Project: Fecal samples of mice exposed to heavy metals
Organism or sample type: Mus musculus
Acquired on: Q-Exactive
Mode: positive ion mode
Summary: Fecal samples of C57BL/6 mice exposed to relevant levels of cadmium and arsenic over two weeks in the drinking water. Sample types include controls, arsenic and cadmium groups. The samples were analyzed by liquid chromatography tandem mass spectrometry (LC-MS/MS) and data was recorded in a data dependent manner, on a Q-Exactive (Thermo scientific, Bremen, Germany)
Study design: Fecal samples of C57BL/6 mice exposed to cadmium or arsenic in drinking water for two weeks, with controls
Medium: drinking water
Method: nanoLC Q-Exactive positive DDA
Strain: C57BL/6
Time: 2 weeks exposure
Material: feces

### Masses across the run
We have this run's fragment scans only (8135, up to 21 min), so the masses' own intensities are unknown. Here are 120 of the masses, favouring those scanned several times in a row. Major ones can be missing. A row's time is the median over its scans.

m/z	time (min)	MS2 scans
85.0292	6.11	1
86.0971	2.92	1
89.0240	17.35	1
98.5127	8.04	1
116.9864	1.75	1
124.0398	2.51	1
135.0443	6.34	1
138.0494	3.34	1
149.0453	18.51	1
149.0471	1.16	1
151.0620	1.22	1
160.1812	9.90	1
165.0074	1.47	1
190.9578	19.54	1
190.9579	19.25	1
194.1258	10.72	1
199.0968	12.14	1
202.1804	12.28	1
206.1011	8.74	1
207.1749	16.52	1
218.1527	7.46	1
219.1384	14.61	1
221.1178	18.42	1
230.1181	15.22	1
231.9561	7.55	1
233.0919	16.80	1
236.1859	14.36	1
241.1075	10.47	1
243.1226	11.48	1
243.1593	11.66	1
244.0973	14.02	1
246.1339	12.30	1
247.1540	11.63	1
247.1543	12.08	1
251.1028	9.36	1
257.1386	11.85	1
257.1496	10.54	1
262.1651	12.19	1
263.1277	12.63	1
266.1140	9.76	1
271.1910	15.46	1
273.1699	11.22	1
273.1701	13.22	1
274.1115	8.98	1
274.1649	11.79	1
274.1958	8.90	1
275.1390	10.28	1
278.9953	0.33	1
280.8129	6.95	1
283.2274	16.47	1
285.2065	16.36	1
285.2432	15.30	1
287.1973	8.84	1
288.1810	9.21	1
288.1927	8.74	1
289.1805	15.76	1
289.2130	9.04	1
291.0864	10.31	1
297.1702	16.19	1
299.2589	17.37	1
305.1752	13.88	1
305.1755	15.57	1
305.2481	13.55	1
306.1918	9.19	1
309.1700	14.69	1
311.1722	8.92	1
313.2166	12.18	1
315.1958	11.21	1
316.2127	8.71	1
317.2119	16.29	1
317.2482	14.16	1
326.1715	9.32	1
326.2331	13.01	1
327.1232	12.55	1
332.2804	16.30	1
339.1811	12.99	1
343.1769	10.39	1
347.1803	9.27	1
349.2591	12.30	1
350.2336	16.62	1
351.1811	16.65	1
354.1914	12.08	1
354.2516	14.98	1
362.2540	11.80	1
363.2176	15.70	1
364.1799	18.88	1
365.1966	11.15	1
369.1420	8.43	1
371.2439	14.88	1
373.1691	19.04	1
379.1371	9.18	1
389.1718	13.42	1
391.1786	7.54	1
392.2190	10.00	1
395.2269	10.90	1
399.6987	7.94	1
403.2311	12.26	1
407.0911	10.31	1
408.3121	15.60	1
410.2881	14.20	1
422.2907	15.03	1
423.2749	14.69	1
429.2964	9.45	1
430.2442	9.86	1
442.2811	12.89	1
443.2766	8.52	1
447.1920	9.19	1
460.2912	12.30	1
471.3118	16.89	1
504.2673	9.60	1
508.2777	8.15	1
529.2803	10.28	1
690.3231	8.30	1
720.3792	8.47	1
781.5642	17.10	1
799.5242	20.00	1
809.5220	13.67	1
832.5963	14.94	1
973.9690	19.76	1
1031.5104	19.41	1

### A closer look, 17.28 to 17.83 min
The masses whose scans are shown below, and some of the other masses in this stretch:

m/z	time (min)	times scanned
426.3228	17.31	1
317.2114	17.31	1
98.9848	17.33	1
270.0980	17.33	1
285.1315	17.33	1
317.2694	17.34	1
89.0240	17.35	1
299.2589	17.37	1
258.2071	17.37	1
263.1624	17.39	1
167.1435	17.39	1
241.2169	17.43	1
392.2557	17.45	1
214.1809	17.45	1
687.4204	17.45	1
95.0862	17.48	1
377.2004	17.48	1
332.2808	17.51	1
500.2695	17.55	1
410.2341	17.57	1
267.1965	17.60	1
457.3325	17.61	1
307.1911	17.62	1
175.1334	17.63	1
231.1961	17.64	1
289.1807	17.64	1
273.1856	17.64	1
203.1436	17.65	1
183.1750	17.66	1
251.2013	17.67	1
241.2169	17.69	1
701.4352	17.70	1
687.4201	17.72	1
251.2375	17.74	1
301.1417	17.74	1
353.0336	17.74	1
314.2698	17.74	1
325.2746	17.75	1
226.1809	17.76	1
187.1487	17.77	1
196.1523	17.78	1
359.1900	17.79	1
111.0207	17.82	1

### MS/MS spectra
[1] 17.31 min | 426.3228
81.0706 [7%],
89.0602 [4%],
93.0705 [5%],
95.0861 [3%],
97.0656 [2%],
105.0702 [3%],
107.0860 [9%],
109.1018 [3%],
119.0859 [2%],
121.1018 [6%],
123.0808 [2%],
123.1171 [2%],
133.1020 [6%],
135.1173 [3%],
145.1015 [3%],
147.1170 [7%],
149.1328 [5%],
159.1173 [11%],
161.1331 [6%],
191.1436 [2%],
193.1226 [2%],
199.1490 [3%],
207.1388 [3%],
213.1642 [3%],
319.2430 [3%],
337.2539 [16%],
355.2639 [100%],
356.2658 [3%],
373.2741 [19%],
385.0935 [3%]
Likely Muricholic acid, CC(CCC(=O)O)C1CCC2C3C(O)C(O)C4CC(O)CCC4(C)C3CCC12C (C24H40O5, [M+NH4]+). Likely class: Steroids and steroid derivatives.
Possible structures for C24H40O5 [M+NH4]+ (probability): 71% Muricholic acid, CC(CCC(=O)O)C1CCC2C3C(O)C(O)C4CC(O)CCC4(C)C3CCC12C; 5% CC(CCC(=O)O)C1CCC2C3C(O)CC4CC(O)CCC4(C)C3C(O)CC12C; 24% not listed
Peaks: 81.0706 C6H9+; 93.0705 C7H9+; 107.0860 C8H11+; 121.1018 C9H13+; 133.1020 C10H13+; 147.1170 C11H15+; 149.1328 C11H17+; 159.1173 C12H15+; 161.1331 C12H17+; 337.2539 C24H33O+; 355.2639 C24H35O2+; 373.2741 C24H37O3+ (2 H2O + NH3 lost)

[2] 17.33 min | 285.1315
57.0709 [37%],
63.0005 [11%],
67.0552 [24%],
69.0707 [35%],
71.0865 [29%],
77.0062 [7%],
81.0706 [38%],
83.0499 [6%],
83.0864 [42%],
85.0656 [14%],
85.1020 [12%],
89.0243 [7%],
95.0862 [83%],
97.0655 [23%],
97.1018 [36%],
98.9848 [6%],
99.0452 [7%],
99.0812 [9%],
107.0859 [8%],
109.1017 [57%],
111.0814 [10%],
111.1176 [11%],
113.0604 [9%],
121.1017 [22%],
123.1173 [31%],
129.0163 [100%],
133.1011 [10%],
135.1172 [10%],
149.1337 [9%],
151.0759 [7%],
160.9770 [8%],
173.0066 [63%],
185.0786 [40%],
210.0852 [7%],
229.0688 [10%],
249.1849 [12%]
Ion C12H22NaO6+, likely [M+Na]+ of C12H22O6; structure open.
Peaks: 57.0709 C4H9+; 67.0552 C5H7+; 69.0707 C5H9+; 71.0865 C5H11+; 81.0706 C6H9+; 83.0499 C5H7O+; 83.0864 C6H11+; 85.0656 C5H9O+; 85.1020 C6H13+; 89.0243 C3H5O3+; 95.0862 C7H11+; 97.0655 C6H9O+; 97.1018 C7H13+; 99.0452 C5H7O2+; 99.0812 C6H11O+; 107.0859 C8H11+; 109.1017 C8H13+; 111.0814 C7H11O+; 111.1176 C8H15+; 113.0604 C6H9O2+; 121.1017 C9H13+; 123.1173 C9H15+; 129.0163 C3H6NaO4+; 133.1011 C10H13+; 135.1172 C10H15+; 149.1337 C11H17+; 151.0759 C9H11O2+; 173.0066 C4H6NaO6+; 185.0786 C7H14NaO4+; 229.0688 C8H14NaO6+ (C4H8 lost)

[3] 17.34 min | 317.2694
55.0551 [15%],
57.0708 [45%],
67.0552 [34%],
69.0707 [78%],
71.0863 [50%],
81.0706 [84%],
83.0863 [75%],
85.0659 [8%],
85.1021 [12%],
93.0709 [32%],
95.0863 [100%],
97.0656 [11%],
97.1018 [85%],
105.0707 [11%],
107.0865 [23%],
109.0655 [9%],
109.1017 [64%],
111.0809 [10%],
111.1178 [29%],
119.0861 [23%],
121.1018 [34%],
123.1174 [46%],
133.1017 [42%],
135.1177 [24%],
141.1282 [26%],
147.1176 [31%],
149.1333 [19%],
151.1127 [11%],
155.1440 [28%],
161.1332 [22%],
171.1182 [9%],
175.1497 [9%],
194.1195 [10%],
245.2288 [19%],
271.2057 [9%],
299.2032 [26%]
[M+H]+ of C18H36O4; probably 9,10-Dihydroxystearic acid, CCCCCCCCC(O)C(O)CCCCCCCC(=O)O or a near isomer.
Peaks: 55.0551 C4H7+; 57.0708 C4H9+; 67.0552 C5H7+; 69.0707 C5H9+; 71.0863 C5H11+; 81.0706 C6H9+; 83.0863 C6H11+; 85.0659 C5H9O+; 85.1021 C6H13+; 93.0709 C7H9+; 95.0863 C7H11+; 97.0656 C6H9O+; 97.1018 C7H13+; 105.0707 C8H9+; 107.0865 C8H11+; 109.0655 C7H9O+; 109.1017 C8H13+; 111.0809 C7H11O+; 111.1178 C8H15+; 119.0861 C9H11+; 121.1018 C9H13+; 123.1174 C9H15+; 133.1017 C10H13+; 135.1177 C10H15+; 141.1282 C9H17O+; 147.1176 C11H15+; 149.1333 C11H17+; 151.1127 C10H15O+; 155.1440 C10H19O+; 161.1332 C12H17+; 245.2288 C18H29+

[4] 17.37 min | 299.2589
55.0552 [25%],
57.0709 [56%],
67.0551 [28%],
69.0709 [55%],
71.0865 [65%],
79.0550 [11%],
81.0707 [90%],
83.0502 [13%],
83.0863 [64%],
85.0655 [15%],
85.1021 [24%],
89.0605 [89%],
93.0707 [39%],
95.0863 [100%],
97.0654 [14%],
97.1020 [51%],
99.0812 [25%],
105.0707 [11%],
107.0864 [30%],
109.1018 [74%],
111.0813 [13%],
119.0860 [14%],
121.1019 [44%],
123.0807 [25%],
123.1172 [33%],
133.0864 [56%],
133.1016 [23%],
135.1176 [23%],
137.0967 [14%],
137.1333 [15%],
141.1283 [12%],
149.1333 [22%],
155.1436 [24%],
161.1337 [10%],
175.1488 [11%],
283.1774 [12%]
Comes out with scan 3, and the two masses fit one molecule, C18H36O4, as [M+H]+ there and [M+H-H2O]+ here. The ion is then C18H35O3+.
Peaks: 55.0552 C4H7+; 57.0709 C4H9+; 67.0551 C5H7+; 69.0709 C5H9+; 71.0865 C5H11+; 79.0550 C6H7+; 81.0707 C6H9+; 83.0502 C5H7O+; 83.0863 C6H11+; 85.0655 C5H9O+; 85.1021 C6H13+; 93.0707 C7H9+; 95.0863 C7H11+; 97.0654 C6H9O+; 97.1020 C7H13+; 99.0812 C6H11O+; 107.0864 C8H11+; 109.1018 C8H13+; 111.0813 C7H11O+; 121.1019 C9H13+; 123.1172 C9H15+; 135.1176 C10H15+; 137.1333 C10H17+; 149.1333 C11H17+; 155.1436 C10H19O+

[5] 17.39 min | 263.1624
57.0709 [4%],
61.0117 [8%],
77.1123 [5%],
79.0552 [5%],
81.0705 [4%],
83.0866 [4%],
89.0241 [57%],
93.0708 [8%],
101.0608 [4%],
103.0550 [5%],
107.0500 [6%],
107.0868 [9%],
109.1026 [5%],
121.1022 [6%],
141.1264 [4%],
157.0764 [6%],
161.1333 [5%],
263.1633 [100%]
Composition C14H24NaO3+; not identified further. Another ion of the same compound would help confirm this.
Peaks: 57.0709 C4H9+; 79.0552 C6H7+; 81.0705 C6H9+; 83.0866 C6H11+; 89.0241 C3H5O3+; 93.0708 C7H9+; 101.0608 C5H9O2+; 103.0550 C8H7+; 107.0500 C7H7O+; 107.0868 C8H11+; 109.1026 C8H13+; 121.1022 C9H13+; 161.1333 C12H17+; 263.1633 C14H24NaO3+ precursor

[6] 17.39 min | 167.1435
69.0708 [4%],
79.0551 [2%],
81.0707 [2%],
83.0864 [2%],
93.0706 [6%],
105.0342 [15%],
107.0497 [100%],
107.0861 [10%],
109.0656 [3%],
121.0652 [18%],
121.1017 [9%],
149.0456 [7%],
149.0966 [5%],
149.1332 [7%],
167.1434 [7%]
Ion C11H19O+, likely [M+H]+ of C11H18O; structure open. Some main peaks are unassigned, so the spectrum may be mixed.

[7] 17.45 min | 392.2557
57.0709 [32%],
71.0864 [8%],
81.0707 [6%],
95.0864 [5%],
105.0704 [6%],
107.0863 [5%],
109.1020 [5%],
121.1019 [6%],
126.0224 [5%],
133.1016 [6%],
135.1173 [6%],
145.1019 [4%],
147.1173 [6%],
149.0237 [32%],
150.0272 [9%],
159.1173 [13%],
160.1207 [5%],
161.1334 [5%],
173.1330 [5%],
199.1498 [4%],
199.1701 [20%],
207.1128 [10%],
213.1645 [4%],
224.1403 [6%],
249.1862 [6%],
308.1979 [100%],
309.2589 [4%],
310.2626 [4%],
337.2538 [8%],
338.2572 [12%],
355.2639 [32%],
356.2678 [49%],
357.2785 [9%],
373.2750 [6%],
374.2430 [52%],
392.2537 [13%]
Low-mass fragments fit 173.1330 C13H17+, 159.1173 C12H15+, 147.1173 C11H15+, 135.1173 C10H15+, 133.1016 C10H13+, 121.1019 C9H13+, 109.1020 C8H13+, 107.0863 C8H11+, 105.0704 C8H9+, 81.0707 C6H9+, 71.0864 C5H11+, 57.0709 C4H9+. No formula scored well. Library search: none.

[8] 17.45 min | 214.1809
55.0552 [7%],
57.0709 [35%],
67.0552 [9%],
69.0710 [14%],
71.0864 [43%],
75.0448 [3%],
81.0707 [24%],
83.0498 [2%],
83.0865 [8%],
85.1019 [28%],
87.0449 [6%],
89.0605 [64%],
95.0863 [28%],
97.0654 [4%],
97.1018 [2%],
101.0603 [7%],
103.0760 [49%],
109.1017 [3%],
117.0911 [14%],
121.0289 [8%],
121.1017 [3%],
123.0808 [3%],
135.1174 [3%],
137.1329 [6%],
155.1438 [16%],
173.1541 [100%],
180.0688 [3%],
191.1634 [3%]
Tentative composition C12H24NO2+.
Peaks: 55.0552 C4H7+; 57.0709 C4H9+; 67.0552 C5H7+; 69.0710 C5H9+; 71.0864 C5H11+; 81.0707 C6H9+; 83.0865 C6H11+; 85.1019 C6H13+; 87.0449 C4H7O2+; 95.0863 C7H11+; 101.0603 C5H9O2+; 103.0760 C5H11O2+; 117.0911 C6H13O2+ (C6H11N lost); 137.1329 C10H17+ (C2H7NO2 lost); 155.1438 C10H19O+ (C2H5NO lost); 173.1541 C10H21O2+ (C2H3N lost)

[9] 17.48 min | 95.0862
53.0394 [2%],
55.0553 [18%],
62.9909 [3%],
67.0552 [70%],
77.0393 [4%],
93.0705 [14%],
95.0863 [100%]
Composition C7H11+; not identified further.
Peaks: 55.0553 C4H7+ (C3H4 lost); 67.0552 C5H7+ (C2H4 lost); 95.0863 C7H11+ precursor

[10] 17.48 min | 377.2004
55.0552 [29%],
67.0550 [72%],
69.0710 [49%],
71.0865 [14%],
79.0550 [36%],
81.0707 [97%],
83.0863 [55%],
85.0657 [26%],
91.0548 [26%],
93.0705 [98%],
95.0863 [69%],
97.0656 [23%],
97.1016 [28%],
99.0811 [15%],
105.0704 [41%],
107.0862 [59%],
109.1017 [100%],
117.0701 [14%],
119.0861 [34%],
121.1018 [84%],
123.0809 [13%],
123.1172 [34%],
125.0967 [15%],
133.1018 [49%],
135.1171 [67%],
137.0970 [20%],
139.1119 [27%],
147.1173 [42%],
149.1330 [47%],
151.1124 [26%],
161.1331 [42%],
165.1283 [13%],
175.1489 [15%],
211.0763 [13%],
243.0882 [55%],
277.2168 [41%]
Low-mass fragments fit 165.1283 C11H17O+, 161.1331 C12H17+, 151.1124 C10H15O+, 149.1330 C11H17+, 147.1173 C11H15+, 137.0970 C9H13O+, 135.1171 C10H15+, 133.1018 C10H13+, 125.0967 C8H13O+, 123.1172 C9H15+, 121.1018 C9H13+, 119.0861 C9H11+, 117.0701 C9H9+, 109.1017 C8H13+, 107.0862 C8H11+, 105.0704 C8H9+, 99.0811 C6H11O+, 97.1016 C7H13+, 97.0656 C6H9O+, 95.0863 C7H11+, 93.0705 C7H9+, 91.0548 C7H7+, 85.0657 C5H9O+, 83.0863 C6H11+, 81.0707 C6H9+, 79.0550 C6H7+, 71.0865 C5H11+, 69.0710 C5H9+, 67.0550 C5H7+, 55.0552 C4H7+. Commonly read as 91.0548 (benzyl or tropylium), though other structures fit. Ranked ion formulas (unconfirmed): C18H33O6S+ 0.21. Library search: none.

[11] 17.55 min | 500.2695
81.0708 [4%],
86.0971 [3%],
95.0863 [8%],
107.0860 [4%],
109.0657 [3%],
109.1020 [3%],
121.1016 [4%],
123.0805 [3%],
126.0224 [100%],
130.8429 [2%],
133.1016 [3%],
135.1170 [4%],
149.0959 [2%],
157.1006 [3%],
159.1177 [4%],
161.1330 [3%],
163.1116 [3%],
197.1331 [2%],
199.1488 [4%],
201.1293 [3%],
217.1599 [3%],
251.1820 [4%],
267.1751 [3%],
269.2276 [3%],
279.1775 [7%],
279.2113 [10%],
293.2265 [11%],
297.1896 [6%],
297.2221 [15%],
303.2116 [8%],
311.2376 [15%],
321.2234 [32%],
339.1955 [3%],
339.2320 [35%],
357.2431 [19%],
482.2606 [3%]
Ion C25H42NO7S+, likely [M+H]+ of C25H41NO7S; structure open. Likely class: Steroids and steroid derivatives.
Possible structures for C25H41NO7S [M+H]+ (probability): 13% CC(CC(=O)NCCS(=O)(=O)O)C1CCC2C3C(O)C(O)C4CC(=O)CCC4(C)C3CCC12C (in silico); 3% CC(CC(=O)NCCS(=O)(=O)O)C1CCC2C3CC(=O)C4(O)CC(O)CCC4(C)C3CCC12C (in silico); 84% not listed
Peaks: 81.0708 C6H9+; 95.0863 C7H11+; 126.0224 C2H8NO3S+; 159.1177 C12H15+; 293.2265 C22H29+; 297.1896 C17H29O2S+; 297.2221 C21H29O+; 303.2116 C23H27+; 311.2376 C22H31O+; 321.2234 C23H29O+; 339.2320 C23H31O2+; 357.2431 C23H33O3+

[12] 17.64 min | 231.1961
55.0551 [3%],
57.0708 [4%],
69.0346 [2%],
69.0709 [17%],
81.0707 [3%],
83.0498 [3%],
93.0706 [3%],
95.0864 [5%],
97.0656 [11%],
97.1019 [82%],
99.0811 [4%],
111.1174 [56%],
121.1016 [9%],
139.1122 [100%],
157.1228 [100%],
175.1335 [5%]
Ion C13H27O3+, likely [M+H]+ of C13H26O3; structure open.
Peaks: 69.0709 C5H9+; 95.0864 C7H11+; 97.0656 C6H9O+; 97.1019 C7H13+; 111.1174 C8H15+; 121.1016 C9H13+; 157.1228 C9H17O2+ (C4H10O lost); 175.1335 C9H19O3+ (C4H8 lost)

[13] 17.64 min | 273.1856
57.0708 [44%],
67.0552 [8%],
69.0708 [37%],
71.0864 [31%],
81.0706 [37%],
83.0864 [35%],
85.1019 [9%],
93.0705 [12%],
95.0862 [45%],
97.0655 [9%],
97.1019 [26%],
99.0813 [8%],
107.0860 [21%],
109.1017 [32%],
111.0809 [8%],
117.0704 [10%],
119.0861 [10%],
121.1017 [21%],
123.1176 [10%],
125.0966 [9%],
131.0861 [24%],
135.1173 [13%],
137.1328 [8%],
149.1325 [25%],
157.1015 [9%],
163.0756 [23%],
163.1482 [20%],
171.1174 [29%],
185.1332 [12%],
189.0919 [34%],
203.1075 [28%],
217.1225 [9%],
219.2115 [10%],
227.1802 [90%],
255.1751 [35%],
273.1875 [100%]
Composition C18H25O2+; not identified further.
Peaks: 57.0708 C4H9+; 67.0552 C5H7+; 69.0708 C5H9+; 71.0864 C5H11+; 81.0706 C6H9+; 83.0864 C6H11+; 85.1019 C6H13+; 93.0705 C7H9+; 95.0862 C7H11+; 97.0655 C6H9O+; 97.1019 C7H13+; 99.0813 C6H11O+; 107.0860 C8H11+; 109.1017 C8H13+; 111.0809 C7H11O+; 117.0704 C9H9+; 119.0861 C9H11+; 121.1017 C9H13+; 123.1176 C9H15+; 125.0966 C8H13O+; 131.0861 C10H11+; 135.1173 C10H15+; 137.1328 C10H17+; 149.1325 C11H17+; 157.1015 C12H13+; 163.0756 C10H11O2+; 163.1482 C12H19+; 171.1174 C13H15+; 185.1332 C14H17+ (C4H8O2 lost); 189.0919 C12H13O2+ (C6H12 lost); 203.1075 C13H15O2+ (C5H10 lost); 217.1225 C14H17O2+ (C4H8 lost); 227.1802 C17H23+ (CH2O2 lost); 255.1751 C18H23O+ (H2O lost); 273.1875 C18H25O2+ precursor

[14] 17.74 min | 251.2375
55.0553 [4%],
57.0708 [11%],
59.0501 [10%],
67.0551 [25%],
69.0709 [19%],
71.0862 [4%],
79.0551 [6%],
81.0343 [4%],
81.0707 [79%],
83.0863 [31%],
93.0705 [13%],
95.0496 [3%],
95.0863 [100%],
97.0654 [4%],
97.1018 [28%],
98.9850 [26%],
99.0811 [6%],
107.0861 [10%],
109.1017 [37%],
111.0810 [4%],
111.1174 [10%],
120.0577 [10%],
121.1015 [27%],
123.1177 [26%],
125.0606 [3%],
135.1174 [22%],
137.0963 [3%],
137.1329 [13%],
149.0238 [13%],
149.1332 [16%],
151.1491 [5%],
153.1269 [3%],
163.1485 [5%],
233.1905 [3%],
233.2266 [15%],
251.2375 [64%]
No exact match. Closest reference: FA 18:1 ([M+H-H2O]+ 265.2526), shifted by -14.0157 (-CH2). (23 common, 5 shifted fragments) Ion formula C17H31O+. The scaffold is a hypothesis.
Peaks: 55.0553 C4H7+; 57.0708 C4H9+; 67.0551 C5H7+; 69.0709 C5H9+; 71.0862 C5H11+; 79.0551 C6H7+; 81.0707 C6H9+; 83.0863 C6H11+; 93.0705 C7H9+; 95.0863 C7H11+; 97.0654 C6H9O+; 97.1018 C7H13+; 99.0811 C6H11O+; 107.0861 C8H11+; 109.1017 C8H13+; 111.0810 C7H11O+; 111.1174 C8H15+; 121.1015 C9H13+; 123.1177 C9H15+; 135.1174 C10H15+; 137.1329 C10H17+; 149.1332 C11H17+; 151.1491 C11H19+; 163.1485 C12H19+ (C5H12O lost); 233.2266 C17H29+ (H2O lost); 251.2375 C17H31O+ precursor

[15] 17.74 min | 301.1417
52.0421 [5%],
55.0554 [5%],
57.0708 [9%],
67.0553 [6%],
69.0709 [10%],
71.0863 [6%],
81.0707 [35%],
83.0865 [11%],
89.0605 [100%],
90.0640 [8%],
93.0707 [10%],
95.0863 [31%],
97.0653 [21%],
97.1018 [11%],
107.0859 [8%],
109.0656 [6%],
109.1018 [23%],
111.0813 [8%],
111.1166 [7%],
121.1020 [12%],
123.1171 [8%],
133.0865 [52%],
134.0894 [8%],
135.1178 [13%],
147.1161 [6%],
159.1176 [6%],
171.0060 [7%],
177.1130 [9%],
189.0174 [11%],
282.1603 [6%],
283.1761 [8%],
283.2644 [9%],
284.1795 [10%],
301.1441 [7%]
Ion C16H22NaO4+, likely [M+Na]+ of C16H22O4; structure open. Another ion of the same compound would help confirm this.
Peaks: 55.0554 C4H7+; 57.0708 C4H9+; 67.0553 C5H7+; 69.0709 C5H9+; 71.0863 C5H11+; 81.0707 C6H9+; 83.0865 C6H11+; 93.0707 C7H9+; 95.0863 C7H11+; 97.0653 C6H9O+; 97.1018 C7H13+; 107.0859 C8H11+; 109.0656 C7H9O+; 109.1018 C8H13+; 111.0813 C7H11O+; 111.1166 C8H15+; 121.1020 C9H13+; 123.1171 C9H15+; 135.1178 C10H15+; 159.1176 C12H15+; 189.0174 C8H6NaO4+; 301.1441 C16H22NaO4+ precursor

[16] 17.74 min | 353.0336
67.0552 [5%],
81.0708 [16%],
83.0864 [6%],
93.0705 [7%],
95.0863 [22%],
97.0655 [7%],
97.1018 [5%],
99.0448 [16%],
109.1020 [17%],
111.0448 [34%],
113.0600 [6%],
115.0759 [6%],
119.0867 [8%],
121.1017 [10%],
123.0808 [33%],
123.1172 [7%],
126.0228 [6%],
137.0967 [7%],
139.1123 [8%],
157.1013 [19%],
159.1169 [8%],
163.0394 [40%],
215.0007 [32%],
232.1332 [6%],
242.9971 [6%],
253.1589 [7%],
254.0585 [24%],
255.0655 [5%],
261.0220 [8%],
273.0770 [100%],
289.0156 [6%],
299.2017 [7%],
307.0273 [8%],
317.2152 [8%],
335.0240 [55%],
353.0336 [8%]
Tentative composition C15H13O8S+.
Peaks: 67.0552 C5H7+; 93.0705 C7H9+; 99.0448 C5H7O2+; 111.0448 C6H7O2+; 157.1013 C12H13+; 163.0394 C9H7O3+; 242.9971 C9H7O6S+; 254.0585 C15H10O4+•; 255.0655 C15H11O4+ (H2O4S lost); 261.0220 C13H9O4S+ (C2H4O4 lost); 273.0770 C15H13O5+ (SO3 lost); 307.0273 C14H11O6S+ (CH2O2 lost); 335.0240 C15H11O7S+ (H2O lost); 353.0336 C15H13O8S+ precursor

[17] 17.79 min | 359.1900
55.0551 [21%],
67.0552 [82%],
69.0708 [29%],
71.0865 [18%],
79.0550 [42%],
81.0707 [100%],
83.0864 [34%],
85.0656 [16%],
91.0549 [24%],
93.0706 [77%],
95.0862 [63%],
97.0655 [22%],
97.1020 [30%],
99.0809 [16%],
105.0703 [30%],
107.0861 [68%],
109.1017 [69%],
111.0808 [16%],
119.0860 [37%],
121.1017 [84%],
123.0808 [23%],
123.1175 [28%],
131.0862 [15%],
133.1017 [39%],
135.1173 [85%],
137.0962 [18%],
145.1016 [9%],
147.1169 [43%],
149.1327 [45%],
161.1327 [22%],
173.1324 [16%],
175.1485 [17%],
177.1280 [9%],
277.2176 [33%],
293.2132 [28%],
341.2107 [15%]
Tentative composition C18H31O5S+. Another ion of the same compound would help confirm this.
Peaks: 55.0551 C4H7+; 67.0552 C5H7+; 69.0708 C5H9+; 71.0865 C5H11+; 79.0550 C6H7+; 81.0707 C6H9+; 83.0864 C6H11+; 85.0656 C5H9O+; 91.0549 C7H7+; 93.0706 C7H9+; 95.0862 C7H11+; 97.0655 C6H9O+; 97.1020 C7H13+; 99.0809 C6H11O+; 105.0703 C8H9+; 107.0861 C8H11+; 109.1017 C8H13+; 111.0808 C7H11O+; 119.0860 C9H11+; 121.1017 C9H13+; 123.0808 C8H11O+; 123.1175 C9H15+; 131.0862 C10H11+; 133.1017 C10H13+; 135.1173 C10H15+; 137.0962 C9H13O+; 145.1016 C11H13+; 147.1169 C11H15+; 149.1327 C11H17+; 161.1327 C12H17+; 173.1324 C13H17+; 175.1485 C13H19+; 177.1280 C12H17O+; 277.2176 C18H29O2+ (H2O3S lost); 293.2132 C18H29O3+ (H2O2S lost)

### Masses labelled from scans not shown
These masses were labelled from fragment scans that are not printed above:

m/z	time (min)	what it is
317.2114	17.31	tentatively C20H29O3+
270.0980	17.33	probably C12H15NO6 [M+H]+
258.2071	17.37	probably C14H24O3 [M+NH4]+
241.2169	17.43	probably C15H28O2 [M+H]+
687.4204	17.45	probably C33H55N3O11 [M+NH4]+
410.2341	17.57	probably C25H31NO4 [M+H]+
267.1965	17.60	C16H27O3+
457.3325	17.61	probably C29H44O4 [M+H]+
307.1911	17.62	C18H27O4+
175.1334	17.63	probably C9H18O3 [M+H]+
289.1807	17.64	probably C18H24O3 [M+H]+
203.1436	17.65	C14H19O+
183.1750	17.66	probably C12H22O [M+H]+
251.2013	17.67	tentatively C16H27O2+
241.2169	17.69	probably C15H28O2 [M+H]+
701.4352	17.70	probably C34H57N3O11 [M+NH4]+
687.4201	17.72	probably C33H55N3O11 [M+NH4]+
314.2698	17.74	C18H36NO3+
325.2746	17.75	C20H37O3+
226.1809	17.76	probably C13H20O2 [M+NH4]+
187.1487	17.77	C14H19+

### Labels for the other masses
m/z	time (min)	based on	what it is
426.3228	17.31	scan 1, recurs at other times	likely Muricholic acid, C24H40O5 [M+NH4]+ (perhaps background, or a peak's tail)
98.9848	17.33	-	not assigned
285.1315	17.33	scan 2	probably C12H22O6 [M+Na]+
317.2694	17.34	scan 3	likely 9,10-Dihydroxystearic acid or an isomer, C18H36O4 [M+H]+
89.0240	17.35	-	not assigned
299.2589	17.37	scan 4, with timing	probably [M+H-H2O]+ of the molecule that gives 317.2694 (likely 9,10-Dihydroxystearic acid or an isomer)
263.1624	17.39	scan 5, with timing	probably [M+Na]+ of the molecule that gives 258.2071 (C14H24O3)
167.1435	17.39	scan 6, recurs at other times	probably C11H18O [M+H]+ (the spectrum may be mixed) (perhaps background, or a peak's tail)
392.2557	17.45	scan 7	not assigned
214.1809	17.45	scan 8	tentatively C12H24NO2+
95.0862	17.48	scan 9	C7H11+
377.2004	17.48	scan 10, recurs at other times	not assigned (perhaps background, or a peak's tail)
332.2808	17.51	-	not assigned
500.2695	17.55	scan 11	probably C25H41NO7S [M+H]+
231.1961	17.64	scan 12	probably C13H26O3 [M+H]+
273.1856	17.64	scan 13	C18H25O2+
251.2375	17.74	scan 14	C17H31O+
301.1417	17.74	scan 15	probably C16H22O4 [M+Na]+
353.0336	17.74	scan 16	tentatively C15H13O8S+
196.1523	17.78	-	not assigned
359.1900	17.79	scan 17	tentatively C18H31O5S+
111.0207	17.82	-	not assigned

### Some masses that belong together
- At 17.34 min, 2 masses probably come from one molecule, likely 9,10-Dihydroxystearic acid or an isomer (C18H36O4): 317.2694 [M+H]+ and 299.2589 [M+H-H2O]+.
- At 17.37 min, 2 masses probably come from one molecule, C14H24O3: 258.2071 [M+NH4]+ and 263.1624 [M+Na]+.